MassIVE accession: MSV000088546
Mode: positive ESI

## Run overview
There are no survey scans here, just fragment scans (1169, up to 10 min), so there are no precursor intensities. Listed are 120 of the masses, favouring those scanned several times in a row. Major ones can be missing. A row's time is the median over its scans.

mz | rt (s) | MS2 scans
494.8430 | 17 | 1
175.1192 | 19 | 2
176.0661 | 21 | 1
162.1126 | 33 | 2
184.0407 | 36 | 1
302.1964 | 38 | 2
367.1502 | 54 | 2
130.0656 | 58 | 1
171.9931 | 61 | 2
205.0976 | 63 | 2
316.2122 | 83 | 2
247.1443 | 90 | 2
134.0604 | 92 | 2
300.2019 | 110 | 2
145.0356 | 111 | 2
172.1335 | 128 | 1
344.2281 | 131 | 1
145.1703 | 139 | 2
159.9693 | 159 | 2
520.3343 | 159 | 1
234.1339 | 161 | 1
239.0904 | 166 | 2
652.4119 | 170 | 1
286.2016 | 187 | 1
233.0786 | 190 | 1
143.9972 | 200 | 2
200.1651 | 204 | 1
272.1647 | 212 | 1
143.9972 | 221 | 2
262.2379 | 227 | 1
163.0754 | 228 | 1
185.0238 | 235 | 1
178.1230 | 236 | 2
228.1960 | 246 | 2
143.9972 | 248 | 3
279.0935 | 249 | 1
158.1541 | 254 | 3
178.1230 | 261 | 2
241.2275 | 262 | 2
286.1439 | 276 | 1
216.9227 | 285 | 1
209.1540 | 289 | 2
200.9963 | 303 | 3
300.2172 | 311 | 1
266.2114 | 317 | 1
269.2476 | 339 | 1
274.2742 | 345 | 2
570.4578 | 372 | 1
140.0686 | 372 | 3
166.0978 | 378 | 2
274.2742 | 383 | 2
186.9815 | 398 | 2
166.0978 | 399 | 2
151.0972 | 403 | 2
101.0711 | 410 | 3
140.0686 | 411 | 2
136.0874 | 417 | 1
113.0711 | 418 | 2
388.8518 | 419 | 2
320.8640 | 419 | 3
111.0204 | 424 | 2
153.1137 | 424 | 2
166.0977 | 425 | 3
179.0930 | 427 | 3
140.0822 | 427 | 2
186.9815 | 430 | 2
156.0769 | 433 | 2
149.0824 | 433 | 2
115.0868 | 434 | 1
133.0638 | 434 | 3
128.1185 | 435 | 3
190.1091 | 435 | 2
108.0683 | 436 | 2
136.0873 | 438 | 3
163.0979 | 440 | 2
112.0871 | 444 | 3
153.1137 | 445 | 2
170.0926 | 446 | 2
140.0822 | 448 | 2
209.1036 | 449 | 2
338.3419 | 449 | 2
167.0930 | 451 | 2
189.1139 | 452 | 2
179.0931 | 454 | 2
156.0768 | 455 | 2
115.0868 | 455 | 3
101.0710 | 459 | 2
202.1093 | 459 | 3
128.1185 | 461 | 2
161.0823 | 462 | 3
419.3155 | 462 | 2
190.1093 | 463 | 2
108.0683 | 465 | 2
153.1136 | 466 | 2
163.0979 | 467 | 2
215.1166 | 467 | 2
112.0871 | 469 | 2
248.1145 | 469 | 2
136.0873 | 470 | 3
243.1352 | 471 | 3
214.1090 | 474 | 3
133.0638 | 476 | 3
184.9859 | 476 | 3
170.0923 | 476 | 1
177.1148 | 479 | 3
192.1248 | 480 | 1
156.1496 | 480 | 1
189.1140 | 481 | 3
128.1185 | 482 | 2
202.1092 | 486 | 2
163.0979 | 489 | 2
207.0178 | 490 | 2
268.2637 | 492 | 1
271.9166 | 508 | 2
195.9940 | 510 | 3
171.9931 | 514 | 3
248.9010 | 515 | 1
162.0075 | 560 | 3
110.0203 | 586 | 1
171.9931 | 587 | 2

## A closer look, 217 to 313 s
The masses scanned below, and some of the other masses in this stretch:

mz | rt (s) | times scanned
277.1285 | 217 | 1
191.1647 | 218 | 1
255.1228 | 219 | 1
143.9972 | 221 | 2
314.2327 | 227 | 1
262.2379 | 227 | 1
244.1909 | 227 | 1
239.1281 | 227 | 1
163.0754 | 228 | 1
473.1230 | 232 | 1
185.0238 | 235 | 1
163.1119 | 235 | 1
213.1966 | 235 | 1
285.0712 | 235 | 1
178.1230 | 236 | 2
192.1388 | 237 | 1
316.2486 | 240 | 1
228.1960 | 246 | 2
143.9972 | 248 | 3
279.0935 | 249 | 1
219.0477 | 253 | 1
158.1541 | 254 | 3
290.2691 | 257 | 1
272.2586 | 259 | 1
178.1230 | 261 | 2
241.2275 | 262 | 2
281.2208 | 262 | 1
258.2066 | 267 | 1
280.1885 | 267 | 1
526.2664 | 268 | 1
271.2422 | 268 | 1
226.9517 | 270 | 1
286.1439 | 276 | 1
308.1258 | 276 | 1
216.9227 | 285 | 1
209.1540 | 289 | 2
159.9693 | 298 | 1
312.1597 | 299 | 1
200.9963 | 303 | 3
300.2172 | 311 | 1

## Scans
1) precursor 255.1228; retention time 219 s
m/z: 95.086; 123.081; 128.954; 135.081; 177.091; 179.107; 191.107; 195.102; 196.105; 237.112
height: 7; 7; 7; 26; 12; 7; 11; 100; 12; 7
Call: Likely formula C13H18O5 ([M+H]+, ion C13H19O5+).
Assigned peaks: 237.112: C13H17O4+ loss of H2O; 195.102: C11H15O3+ loss of C2H4O2; 191.107: C12H15O2+ loss of CH2O2 + H2O; 179.107: C11H15O2+ loss of C2H4O3; 177.091: C11H13O2+ loss of C2H6O3; 135.081: C9H11O+; 123.081: C8H11O+; 95.086: C7H11+
Ranked candidates for C13H18O5 [M+H]+: 3,4-dimethyl-5-carboxyethyl-2-furanbutanoic acid, Cc1c(CCCC(=O)O)oc(CCC(=O)O)c1C (0.49); 4-methyl-5-carboxyethyl-2-furanpentanoic acid, Cc1cc(CCCCC(=O)O)oc1CCC(=O)O (0.11); something else (0.40)

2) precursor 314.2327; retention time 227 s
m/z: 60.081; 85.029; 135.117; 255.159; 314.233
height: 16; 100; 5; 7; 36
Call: [M+H]+ of CAR 10:1, C17H31NO4 (rule-based lipid annotation). Double-bond position and branching are not determined.
Assigned peaks: 314.233: C17H32NO4+ precursor; 255.159: C14H23O4+ loss of C3H9N; 135.117: C10H15+; 85.029: C4H5O2+; 60.081: C3H10N+

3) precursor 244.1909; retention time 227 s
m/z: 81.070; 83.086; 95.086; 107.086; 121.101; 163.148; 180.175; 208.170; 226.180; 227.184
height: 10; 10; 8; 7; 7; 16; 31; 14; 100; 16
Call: Likely formula C13H25NO3 ([M+H]+, ion C13H26NO3+).
Assigned peaks: 226.180: C13H24NO2+ loss of H2O; 208.170: C13H22NO+ loss of 2 H2O; 180.175: C12H22N+ loss of CH2O2 + H2O; 163.148: C12H19+; 121.101: C9H13+; 107.086: C8H11+; 95.086: C7H11+; 83.086: C6H11+; 81.070: C6H9+
Ranked candidates for C13H25NO3 [M+H]+: 13-amino-13-oxotridecanoic acid, NC(=O)CCCCCCCCCCCC(=O)O (in silico) (0.21); something else (0.79)

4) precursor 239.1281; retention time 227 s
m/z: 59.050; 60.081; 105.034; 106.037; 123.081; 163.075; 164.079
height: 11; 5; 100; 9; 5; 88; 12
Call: Likely formula C13H18O4 ([M+H]+, ion C13H19O4+).
Assigned peaks: 163.075: C10H11O2+ loss of C3H8O2; 123.081: C8H11O+; 105.034: C7H5O+; 59.050: C3H7O+
Ranked candidates for C13H18O4 [M+H]+: 2-[2-(2-methoxyethoxy)ethoxy]-1-phenylethanone, COCCOCCOCC(=O)c1ccccc1 (0.14); 1-(2-hydroxypropoxy)propan-2-yl benzoate, CC(O)COCC(C)OC(=O)c1ccccc1 (0.09); something else (0.77)

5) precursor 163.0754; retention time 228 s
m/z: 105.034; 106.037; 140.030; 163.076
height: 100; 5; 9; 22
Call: Ion formula C10H11O2+; adduct and structure open. Possibly formed in the source.
Assigned peaks: 163.076: C10H11O2+ precursor; 105.034: C7H5O+ loss of C3H6O

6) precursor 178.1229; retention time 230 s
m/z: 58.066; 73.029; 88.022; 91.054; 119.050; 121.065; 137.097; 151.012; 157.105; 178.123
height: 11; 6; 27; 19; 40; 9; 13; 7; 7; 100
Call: Ion formula C11H16NO+; adduct and structure open.
Assigned peaks: 178.123: C11H16NO+ precursor; 137.097: C9H13O+ loss of C2H3N; 121.065: C8H9O+ loss of C3H7N; 119.050: C8H7O+ loss of C3H9N; 91.054: C7H7+ loss of C4H9NO; 58.066: C3H8N+

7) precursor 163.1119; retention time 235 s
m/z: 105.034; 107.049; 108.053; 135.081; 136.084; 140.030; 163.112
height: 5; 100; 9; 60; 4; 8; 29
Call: Ion formula C11H15O+; adduct and structure open.
Assigned peaks: 163.112: C11H15O+ precursor; 135.081: C9H11O+ loss of C2H4; 107.049: C7H7O+ loss of C4H8; 105.034: C7H5O+ loss of C4H10
Ranked candidates for C11H16O2 [M+H-H2O]+: 1-(4-ethoxyphenyl)propan-1-ol, CCOc1ccc(C(O)CC)cc1 (0.18); something else (0.82)

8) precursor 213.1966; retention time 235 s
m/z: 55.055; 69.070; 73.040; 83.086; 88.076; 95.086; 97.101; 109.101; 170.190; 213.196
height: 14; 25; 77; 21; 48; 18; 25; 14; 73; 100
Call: Likely formula C12H24N2O ([M+H]+, ion C12H25N2O+).
Assigned peaks: 213.196: C12H25N2O+ precursor; 170.190: C11H24N+ loss of HNCO; 109.101: C8H13+; 97.101: C7H13+; 95.086: C7H11+; 88.076: C4H10NO+; 83.086: C6H11+; 73.040: C2H5N2O+; 69.070: C5H9+; 55.055: C4H7+
Ranked candidates for C12H24N2O [M+H]+: C=CCCCCCCCCCNC(N)=O (in silico) (0.20); 5-nonyl-4,5-dihydro-1,3-oxazol-2-amine, CCCCCCCCCC1CN=C(N)O1 (0.05); something else (0.75)

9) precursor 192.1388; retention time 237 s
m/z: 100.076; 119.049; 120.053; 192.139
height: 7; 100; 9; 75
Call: Ion formula C12H18NO+; adduct and structure open. Class: Benzene and substituted derivatives.
Assigned peaks: 192.139: C12H18NO+ precursor; 119.049: C8H7O+ loss of C4H11N; 100.076: C5H10NO+ loss of C7H8

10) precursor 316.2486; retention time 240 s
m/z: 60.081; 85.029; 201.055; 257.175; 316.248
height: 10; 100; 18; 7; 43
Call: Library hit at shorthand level: CAR 10:0 | C17H33NO4 | [M+H]+.
Assigned peaks: 316.248: C17H34NO4+ precursor; 257.175: C14H25O4+ loss of C3H9N; 85.029: C4H5O2+; 60.081: C3H10N+

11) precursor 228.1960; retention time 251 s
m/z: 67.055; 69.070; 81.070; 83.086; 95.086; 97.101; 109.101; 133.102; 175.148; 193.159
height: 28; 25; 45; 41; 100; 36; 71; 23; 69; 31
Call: Ion formula C13H26NO2+; adduct and structure open.
Assigned peaks: 193.159: C13H21O+ loss of H2O + NH3; 175.148: C13H19+ loss of 2 H2O + NH3; 133.102: C10H13+; 109.101: C8H13+; 97.101: C7H13+; 95.086: C7H11+; 83.086: C6H11+; 81.070: C6H9+; 69.070: C5H9+; 67.055: C5H7+

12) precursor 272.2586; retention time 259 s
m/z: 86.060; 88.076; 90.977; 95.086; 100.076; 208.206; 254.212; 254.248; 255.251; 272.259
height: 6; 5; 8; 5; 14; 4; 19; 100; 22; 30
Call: Likely formula C16H33NO2 ([M+H]+, ion C16H34NO2+).
Assigned peaks: 272.259: C16H34NO2+ precursor; 254.248: C16H32NO+ loss of H2O; 208.206: C14H26N+; 100.076: C5H10NO+; 95.086: C7H11+; 88.076: C4H10NO+; 86.060: C4H8NO+
Ranked candidates for C16H33NO2 [M+H]+: CCCCCCCCCCCCN1CCOC(O)C1 (in silico) (0.11); something else (0.89)

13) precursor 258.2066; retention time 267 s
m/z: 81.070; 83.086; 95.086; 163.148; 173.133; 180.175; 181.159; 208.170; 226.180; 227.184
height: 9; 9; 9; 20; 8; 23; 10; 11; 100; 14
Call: Likely formula C14H27NO3 ([M+H]+, ion C14H28NO3+). Class: Fatty Acyls.
Assigned peaks: 226.180: C13H24NO2+ loss of CH4O; 208.170: C13H22NO+; 181.159: C12H21O+ loss of C2H7NO2; 180.175: C12H22N+ loss of C2H6O3; 173.133: C13H17+; 163.148: C12H19+; 95.086: C7H11+; 83.086: C6H11+; 81.070: C6H9+
Ranked candidates for C14H27NO3 [M+H]+: COC(=O)CCCCCCCCCCCC(N)=O (in silico) (0.09); 14-amino-14-oxotetradecanoic acid, NC(=O)CCCCCCCCCCCCC(=O)O (in silico) (0.03); something else (0.88)

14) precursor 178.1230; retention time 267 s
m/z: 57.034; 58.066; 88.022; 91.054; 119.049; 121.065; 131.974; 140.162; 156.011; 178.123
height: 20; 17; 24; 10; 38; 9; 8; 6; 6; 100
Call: Ion formula C11H16NO+; adduct and structure open.
Assigned peaks: 178.123: C11H16NO+ precursor; 121.065: C8H9O+ loss of C3H7N; 119.049: C8H7O+ loss of C3H9N; 91.054: C7H7+ loss of C4H9NO; 58.066: C3H8N+; 57.034: C3H5O+
Ranked candidates for C11H16NO [M]+: (2-formylphenyl)methyl-trimethylazanium, C[N+](C)(C)Cc1ccccc1C=O (0.19); [(E)-2-(4-hydroxyphenyl)ethenyl]-trimethylazanium, C[N+](C)(C)C=Cc1ccc(O)cc1 (0.09); (3-formylphenyl)methyl-trimethylazanium, C[N+](C)(C)Cc1cccc(C=O)c1 (0.05); trimethyl(phenacyl)azanium, C[N+](C)(C)CC(=O)c1ccccc1 (0.04); something else (0.63)

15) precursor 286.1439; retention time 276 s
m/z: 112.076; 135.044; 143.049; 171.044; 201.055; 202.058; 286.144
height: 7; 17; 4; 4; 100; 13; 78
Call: [M+H]+, C17H19NO3, O=C(C=CC=Cc1ccc2c(c1)OCO2)N1CCCCC1, Piperine [level 2].
Assigned peaks: 286.144: C17H20NO3+ precursor; 201.055: C12H9O3+ (piece *C(=O)C=CC=Cc1ccc2c(c1)OCO2); 171.044: C11H7O2+; 143.049: C10H7O+; 135.044: C8H7O2+; 112.076: C6H10NO+ (piece *C(=O)N1CCCCC1)

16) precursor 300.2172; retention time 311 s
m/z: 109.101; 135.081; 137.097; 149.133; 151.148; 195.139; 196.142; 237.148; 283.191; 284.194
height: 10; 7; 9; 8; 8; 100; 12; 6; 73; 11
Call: Ion formula C16H30NO4+; adduct and structure open.
Assigned peaks: 283.191: C16H27O4+ loss of NH3; 237.148: C14H21O3+; 195.139: C12H19O2+; 151.148: C11H19+; 149.133: C11H17+; 137.097: C9H13O+; 135.081: C9H11O+; 109.101: C8H13+

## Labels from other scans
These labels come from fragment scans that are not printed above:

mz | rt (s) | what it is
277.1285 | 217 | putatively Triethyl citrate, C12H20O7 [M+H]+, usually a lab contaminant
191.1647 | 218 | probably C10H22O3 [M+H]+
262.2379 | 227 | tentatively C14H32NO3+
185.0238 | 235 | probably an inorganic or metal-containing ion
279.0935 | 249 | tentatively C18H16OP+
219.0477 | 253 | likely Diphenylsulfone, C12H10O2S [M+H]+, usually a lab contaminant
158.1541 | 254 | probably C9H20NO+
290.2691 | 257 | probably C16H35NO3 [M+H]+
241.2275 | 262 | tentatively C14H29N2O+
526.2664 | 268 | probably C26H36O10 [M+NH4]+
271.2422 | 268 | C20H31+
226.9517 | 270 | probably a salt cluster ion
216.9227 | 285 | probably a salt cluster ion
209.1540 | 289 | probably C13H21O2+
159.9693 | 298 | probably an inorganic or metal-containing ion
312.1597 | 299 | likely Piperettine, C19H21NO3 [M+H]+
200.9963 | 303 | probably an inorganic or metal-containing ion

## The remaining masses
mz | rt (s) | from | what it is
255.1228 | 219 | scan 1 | probably C13H18O5 [M+H]+
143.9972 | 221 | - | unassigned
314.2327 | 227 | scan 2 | CAR 10:1, C17H31NO4 [M+H]+
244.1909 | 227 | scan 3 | probably C13H25NO3 [M+H]+
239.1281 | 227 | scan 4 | probably C13H18O4 [M+H]+
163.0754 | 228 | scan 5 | C10H11O2+
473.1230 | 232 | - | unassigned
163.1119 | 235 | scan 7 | C11H15O+
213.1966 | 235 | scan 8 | probably C12H24N2O [M+H]+
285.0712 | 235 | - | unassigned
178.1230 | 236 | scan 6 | C11H16NO+
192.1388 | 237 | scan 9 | C12H18NO+
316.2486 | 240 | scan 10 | putatively CAR 10:0, C17H33NO4 [M+H]+
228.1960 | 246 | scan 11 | C13H26NO2+
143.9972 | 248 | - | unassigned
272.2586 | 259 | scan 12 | probably C16H33NO2 [M+H]+
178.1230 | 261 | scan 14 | C11H16NO+
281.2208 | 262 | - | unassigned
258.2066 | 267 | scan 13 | probably C14H27NO3 [M+H]+
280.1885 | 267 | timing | probably [M+Na]+ of the molecule that gives 258.2066 (C14H27NO3)
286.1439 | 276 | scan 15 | putatively Piperine, C17H19NO3 [M+H]+
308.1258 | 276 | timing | probably [M+Na]+ of the molecule that gives 286.1439 (putatively Piperine)
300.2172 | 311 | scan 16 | C16H30NO4+

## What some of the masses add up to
- At 267 s, 2 masses probably come from one molecule, C14H27NO3: 258.2066 [M+H]+ and 280.1885 [M+Na]+.
- At 276 s, 2 masses probably come from one molecule, putatively Piperine (C17H19NO3): 286.1439 [M+H]+ and 308.1258 [M+Na]+.